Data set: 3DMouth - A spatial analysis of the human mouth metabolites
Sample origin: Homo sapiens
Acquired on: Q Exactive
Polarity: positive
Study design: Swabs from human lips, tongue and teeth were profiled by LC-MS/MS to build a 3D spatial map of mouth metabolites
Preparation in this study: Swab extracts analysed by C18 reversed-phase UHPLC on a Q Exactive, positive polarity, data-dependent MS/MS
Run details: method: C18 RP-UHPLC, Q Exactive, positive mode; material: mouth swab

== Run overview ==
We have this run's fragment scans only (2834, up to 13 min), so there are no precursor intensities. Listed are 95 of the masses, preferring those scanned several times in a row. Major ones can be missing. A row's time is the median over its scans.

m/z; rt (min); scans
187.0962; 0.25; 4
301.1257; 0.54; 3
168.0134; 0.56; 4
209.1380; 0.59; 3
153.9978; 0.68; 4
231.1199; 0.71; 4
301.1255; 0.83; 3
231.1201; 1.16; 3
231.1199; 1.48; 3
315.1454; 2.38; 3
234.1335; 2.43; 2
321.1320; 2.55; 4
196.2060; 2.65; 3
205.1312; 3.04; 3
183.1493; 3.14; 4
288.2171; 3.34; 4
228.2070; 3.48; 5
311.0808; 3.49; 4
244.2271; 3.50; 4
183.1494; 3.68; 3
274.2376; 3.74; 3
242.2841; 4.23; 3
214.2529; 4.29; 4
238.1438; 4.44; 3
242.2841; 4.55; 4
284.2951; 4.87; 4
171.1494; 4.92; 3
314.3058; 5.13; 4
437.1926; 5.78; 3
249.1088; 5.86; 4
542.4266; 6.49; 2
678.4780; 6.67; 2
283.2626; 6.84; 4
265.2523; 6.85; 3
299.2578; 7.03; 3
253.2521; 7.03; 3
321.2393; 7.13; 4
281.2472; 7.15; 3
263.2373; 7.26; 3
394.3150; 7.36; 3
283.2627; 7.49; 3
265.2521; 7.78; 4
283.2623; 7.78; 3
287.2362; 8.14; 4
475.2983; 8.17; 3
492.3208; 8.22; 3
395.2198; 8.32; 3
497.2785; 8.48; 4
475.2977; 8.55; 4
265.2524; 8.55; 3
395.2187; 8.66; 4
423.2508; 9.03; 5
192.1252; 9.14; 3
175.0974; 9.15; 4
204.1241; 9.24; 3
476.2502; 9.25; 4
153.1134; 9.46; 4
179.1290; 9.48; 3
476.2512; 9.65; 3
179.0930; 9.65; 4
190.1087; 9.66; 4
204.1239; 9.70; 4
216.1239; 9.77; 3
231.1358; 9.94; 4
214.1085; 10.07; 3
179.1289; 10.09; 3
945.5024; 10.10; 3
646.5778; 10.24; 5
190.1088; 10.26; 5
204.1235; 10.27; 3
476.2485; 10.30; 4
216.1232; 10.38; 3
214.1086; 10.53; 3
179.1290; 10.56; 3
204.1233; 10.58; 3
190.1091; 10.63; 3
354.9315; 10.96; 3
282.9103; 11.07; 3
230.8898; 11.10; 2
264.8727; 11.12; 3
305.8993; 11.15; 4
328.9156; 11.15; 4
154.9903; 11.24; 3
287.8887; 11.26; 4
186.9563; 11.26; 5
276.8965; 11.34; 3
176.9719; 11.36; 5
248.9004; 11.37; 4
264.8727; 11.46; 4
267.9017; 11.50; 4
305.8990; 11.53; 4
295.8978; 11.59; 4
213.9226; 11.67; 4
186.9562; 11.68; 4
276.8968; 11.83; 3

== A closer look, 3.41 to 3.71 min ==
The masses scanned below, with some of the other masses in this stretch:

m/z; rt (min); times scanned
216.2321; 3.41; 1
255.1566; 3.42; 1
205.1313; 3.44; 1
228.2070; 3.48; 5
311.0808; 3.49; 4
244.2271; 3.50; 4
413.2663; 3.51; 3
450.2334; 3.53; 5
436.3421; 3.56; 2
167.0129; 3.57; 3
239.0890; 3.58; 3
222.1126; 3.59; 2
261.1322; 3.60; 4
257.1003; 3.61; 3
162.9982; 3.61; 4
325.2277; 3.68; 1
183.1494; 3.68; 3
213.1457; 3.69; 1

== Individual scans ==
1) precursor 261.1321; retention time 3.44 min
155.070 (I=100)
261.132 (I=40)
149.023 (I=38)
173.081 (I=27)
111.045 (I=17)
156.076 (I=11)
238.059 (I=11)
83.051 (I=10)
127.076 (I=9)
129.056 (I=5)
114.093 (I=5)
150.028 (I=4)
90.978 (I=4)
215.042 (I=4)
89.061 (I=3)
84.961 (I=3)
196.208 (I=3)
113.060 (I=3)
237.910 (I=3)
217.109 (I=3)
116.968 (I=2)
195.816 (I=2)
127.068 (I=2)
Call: Probably not a sample metabolite as such: magnesium adduct ion, MgC12H19N3O2+.

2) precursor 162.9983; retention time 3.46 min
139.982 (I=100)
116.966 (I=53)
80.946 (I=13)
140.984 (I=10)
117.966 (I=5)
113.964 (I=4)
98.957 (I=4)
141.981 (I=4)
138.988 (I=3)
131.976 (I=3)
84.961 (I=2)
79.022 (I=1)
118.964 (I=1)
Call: Likely inorganic or metal-containing ion.

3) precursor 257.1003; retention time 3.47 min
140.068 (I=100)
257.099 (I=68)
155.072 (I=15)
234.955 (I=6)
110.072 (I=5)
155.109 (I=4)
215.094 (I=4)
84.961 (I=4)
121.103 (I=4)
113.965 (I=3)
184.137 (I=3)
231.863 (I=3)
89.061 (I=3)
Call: Ion formula probably C10H18NaO6+. Another ion of the same compound would help confirm this.

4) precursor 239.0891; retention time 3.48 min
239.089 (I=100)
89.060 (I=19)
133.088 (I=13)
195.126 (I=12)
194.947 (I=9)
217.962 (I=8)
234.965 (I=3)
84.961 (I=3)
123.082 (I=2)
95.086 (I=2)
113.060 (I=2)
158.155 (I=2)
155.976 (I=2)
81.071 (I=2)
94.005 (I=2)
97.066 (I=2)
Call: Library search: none. Formula: undetermined. Fragments with one fitting formula: 95.086 C7H11+, 89.060 C4H9O2+, 81.071 C6H9+. Possible markers: 89.060 (polyethylene glycol unit).

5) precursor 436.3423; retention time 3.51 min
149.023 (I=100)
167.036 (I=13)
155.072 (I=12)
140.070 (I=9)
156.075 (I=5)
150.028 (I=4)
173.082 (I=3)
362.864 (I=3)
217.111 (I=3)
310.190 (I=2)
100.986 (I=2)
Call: Ion C26H46NO4+, likely [M+NH4]+ of C26H42O4; structure open. Likely class: Benzene and substituted derivatives. This scan alone may not settle the call.
Structure candidates for C26H42O4 [M+NH4]+, most likely first: 0.07 Dinonyl phthalate, CCCCCCCCCOC(=O)c1ccccc1C(=O)OCCCCCCCCC; 0.03 dinonan-2-yl benzene-1,3-dicarboxylate, CCCCCCCC(C)OC(=O)c1cccc(C(=O)OC(C)CCCCCCC)c1; 0.90 none of these
Assigned peaks: 149.023 = C8H5O3+; 155.072 = C8H11O3+; 167.036 = C8H7O4+

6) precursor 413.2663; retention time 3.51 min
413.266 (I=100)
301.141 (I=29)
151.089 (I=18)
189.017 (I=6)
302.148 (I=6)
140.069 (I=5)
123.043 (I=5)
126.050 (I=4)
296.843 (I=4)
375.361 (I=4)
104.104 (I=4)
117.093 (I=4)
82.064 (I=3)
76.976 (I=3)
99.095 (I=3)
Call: Tentatively Dioctyl Phthalate, CCCCCCCCOC(=O)c1ccccc1C(=O)OCCCCCCCC or a related isomer (C24H38O4, [M+Na]+). Likely class: Benzene and substituted derivatives.
Structure candidates for C24H38O4 [M+Na]+, most likely first: 0.39 Dioctyl Phthalate, CCCCCCCCOC(=O)c1ccccc1C(=O)OCCCCCCCC; 0.07 Diisooctyl phthalate, CC(C)CCCCCOC(=O)c1ccccc1C(=O)OCCCCCC(C)C; 0.54 none of these
Assigned peaks: 117.093 = C6H13O2+; 189.017 = C8H6NaO4+; 301.141 = C16H22NaO4+; 413.266 = C24H38NaO4+ (precursor)

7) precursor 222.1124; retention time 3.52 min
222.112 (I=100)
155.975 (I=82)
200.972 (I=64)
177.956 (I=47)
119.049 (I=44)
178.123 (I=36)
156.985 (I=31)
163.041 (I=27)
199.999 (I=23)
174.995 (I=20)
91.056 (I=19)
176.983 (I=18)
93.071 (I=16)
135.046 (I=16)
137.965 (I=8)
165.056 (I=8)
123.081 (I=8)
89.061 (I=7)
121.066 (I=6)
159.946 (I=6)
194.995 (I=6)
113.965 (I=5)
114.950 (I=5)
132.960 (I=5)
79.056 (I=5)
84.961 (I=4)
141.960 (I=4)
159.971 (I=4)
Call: Composition C12H16NO3+; not identified further. Some main peaks are unassigned, so the spectrum may be mixed.

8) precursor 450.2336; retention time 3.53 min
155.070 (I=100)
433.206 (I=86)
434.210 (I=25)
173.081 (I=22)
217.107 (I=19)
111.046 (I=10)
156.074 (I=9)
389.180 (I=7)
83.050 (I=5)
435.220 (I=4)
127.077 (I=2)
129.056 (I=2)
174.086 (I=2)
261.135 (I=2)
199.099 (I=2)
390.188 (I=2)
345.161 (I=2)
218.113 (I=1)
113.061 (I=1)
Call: [M+NH4]+ of C20H32O10, probably 1,4,7,14,17,20-hexaoxacyclohexacosane-8,13,21,26-tetrone, O=C1CCCCC(=O)OCCOCCOC(=O)CCCCC(=O)OCCOCCO1. Likely class: Carboxylic acids and derivatives.
Structure candidates for C20H32O10 [M+NH4]+, most likely first: 0.74 1,4,7,14,17,20-hexaoxacyclohexacosane-8,13,21,26-tetrone, O=C1CCCCC(=O)OCCOCCOC(=O)CCCCC(=O)OCCOCCO1; 0.26 none of these
Assigned peaks: 83.050 = C5H7O+; 111.046 = C6H7O2+; 155.070 = C8H11O3+; 173.081 = C8H13O4+; 217.107 = C10H17O5+; 389.180 = C18H29O9+ (C2H7NO lost); 433.206 = C20H33O10+ (NH3 lost)

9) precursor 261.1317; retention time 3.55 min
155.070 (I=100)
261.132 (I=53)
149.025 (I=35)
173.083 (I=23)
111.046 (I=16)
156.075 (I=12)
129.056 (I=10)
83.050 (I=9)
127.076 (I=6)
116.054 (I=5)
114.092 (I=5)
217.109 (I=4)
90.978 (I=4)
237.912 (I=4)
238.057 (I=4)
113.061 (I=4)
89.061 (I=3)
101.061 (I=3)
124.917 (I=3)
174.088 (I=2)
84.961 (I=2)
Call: Probably not a sample metabolite as such: magnesium adduct ion, MgC12H19N3O2+.

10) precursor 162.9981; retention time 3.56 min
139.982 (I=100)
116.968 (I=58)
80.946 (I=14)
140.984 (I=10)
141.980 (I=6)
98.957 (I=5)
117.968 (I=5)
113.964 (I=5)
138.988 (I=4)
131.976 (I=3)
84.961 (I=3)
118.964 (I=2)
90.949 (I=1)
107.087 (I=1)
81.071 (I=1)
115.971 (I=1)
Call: Likely inorganic or metal-containing ion.

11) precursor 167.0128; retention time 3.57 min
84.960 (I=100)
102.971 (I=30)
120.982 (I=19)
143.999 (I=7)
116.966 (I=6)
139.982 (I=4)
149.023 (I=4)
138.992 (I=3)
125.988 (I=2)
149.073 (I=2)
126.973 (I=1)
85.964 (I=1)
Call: Likely inorganic or metal-containing ion.

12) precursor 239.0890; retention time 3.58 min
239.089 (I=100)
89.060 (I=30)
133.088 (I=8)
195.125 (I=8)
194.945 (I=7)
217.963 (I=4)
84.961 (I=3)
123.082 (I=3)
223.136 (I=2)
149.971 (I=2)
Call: Tentatively Lactone G (AA-DEG), O=C1CCCCC(=O)OCCOCCO1 (C10H16O5, [M+Na]+). Another ion of the same compound would help confirm this.
Assigned peaks: 89.060 = C4H9O2+; 123.082 = C8H11O+; 133.088 = C6H13O3+; 239.089 = C10H16NaO5+ (precursor)

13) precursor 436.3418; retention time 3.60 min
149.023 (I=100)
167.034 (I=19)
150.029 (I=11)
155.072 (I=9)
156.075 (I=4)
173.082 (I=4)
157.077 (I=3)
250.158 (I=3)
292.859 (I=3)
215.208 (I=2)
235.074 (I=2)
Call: Ion C26H46NO4+, likely [M+NH4]+ of C26H42O4; structure open. Likely class: Benzene and substituted derivatives. This scan alone may not settle the call.
Structure candidates for C26H42O4 [M+NH4]+, most likely first: 0.07 Dinonyl phthalate, CCCCCCCCCOC(=O)c1ccccc1C(=O)OCCCCCCCCC; 0.03 dinonan-2-yl benzene-1,3-dicarboxylate, CCCCCCCC(C)OC(=O)c1cccc(C(=O)OC(C)CCCCCCC)c1; 0.90 none of these
Assigned peaks: 149.023 = C8H5O3+; 155.072 = C8H11O3+; 167.034 = C8H7O4+

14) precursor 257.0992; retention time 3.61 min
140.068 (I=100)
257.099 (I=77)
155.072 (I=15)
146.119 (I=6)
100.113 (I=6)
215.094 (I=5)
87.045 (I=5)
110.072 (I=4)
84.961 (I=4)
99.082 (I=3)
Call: Composition C10H18NaO6+; not identified further. Another ion of the same compound would help confirm this.

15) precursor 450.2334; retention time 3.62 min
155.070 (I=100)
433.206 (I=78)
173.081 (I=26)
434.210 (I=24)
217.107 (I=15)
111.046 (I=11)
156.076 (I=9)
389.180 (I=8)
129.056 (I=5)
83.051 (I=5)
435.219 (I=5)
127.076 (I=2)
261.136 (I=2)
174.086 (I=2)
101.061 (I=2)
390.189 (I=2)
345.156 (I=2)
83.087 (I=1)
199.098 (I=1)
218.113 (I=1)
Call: [M+NH4]+ of C20H32O10, probably 1,4,7,14,17,20-hexaoxacyclohexacosane-8,13,21,26-tetrone, O=C1CCCCC(=O)OCCOCCOC(=O)CCCCC(=O)OCCOCCO1. Likely class: Carboxylic acids and derivatives.
Structure candidates for C20H32O10 [M+NH4]+, most likely first: 0.74 1,4,7,14,17,20-hexaoxacyclohexacosane-8,13,21,26-tetrone, O=C1CCCCC(=O)OCCOCCOC(=O)CCCCC(=O)OCCOCCO1; 0.26 none of these
Assigned peaks: 83.051 = C5H7O+; 111.046 = C6H7O2+; 129.056 = C6H9O3+; 155.070 = C8H11O3+; 173.081 = C8H13O4+; 217.107 = C10H17O5+; 389.180 = C18H29O9+ (C2H7NO lost); 433.206 = C20H33O10+ (NH3 lost)

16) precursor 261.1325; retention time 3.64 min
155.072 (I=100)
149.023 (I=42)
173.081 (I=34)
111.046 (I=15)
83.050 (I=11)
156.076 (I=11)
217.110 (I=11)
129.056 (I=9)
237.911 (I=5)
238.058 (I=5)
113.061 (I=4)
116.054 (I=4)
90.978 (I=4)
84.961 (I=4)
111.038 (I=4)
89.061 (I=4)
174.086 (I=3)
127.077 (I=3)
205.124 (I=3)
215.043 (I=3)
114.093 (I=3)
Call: Probably not a sample metabolite as such: magnesium adduct ion, MgC12H19N3O2+.

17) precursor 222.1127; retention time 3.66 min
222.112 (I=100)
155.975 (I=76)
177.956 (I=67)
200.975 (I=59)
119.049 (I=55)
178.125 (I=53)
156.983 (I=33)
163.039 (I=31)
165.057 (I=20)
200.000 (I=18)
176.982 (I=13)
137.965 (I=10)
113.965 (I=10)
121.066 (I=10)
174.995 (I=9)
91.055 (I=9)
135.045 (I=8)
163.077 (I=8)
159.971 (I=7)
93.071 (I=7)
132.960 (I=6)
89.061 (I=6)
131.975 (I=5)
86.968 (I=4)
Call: Composition C12H16NO3+; not identified further.

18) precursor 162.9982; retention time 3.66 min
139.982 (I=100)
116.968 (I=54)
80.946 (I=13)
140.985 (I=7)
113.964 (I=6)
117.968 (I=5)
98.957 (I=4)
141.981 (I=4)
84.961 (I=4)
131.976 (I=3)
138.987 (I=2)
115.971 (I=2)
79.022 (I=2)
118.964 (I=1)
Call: Likely inorganic or metal-containing ion.

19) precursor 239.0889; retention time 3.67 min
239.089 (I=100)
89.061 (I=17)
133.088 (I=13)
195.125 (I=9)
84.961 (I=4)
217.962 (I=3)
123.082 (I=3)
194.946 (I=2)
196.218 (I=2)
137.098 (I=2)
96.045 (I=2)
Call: Tentatively Lactone G (AA-DEG), O=C1CCCCC(=O)OCCOCCO1 (C10H16O5, [M+Na]+). Another ion of the same compound would help confirm this.
Assigned peaks: 89.061 = C4H9O2+; 123.082 = C8H11O+; 133.088 = C6H13O3+; 137.098 = C9H13O+; 239.089 = C10H16NaO5+ (precursor)

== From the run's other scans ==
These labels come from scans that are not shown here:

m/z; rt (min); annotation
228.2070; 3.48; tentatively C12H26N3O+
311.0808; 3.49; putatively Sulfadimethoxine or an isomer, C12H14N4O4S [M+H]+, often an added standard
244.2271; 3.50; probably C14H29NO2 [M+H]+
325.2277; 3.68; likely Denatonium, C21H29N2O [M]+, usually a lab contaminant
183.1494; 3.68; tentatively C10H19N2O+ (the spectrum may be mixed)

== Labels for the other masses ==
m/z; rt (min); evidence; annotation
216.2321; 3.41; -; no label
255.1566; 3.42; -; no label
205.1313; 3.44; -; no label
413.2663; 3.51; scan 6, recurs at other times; tentatively Dioctyl Phthalate or an isomer, C24H38O4 [M+Na]+, usually a lab contaminant (perhaps background, or a peak's tail)
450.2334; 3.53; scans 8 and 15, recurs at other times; likely 1,4,7,14,17,20-hexaoxacyclohexacosane-8,13,21,26-tetrone, C20H32O10 [M+NH4]+, usually a lab contaminant (perhaps background, or a peak's tail)
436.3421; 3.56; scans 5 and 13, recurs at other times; probably C26H42O4 [M+NH4]+ (perhaps background, or a peak's tail)
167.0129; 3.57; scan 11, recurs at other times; probably an inorganic or metal-containing ion (perhaps background, or a peak's tail)
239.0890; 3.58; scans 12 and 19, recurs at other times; tentatively Lactone G (AA-DEG), C10H16O5 [M+Na]+, usually a lab contaminant (perhaps background, or a peak's tail)
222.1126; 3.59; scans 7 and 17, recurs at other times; probably C12H16NO3+ (the spectrum may be mixed) (perhaps background, or a peak's tail)
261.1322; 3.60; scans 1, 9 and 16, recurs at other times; probably a magnesium adduct ion (perhaps background, or a peak's tail)
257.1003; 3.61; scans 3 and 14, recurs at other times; tentatively C10H18NaO6+ (perhaps background, or a peak's tail)
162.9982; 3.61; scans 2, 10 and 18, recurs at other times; probably an inorganic or metal-containing ion (perhaps background, or a peak's tail)
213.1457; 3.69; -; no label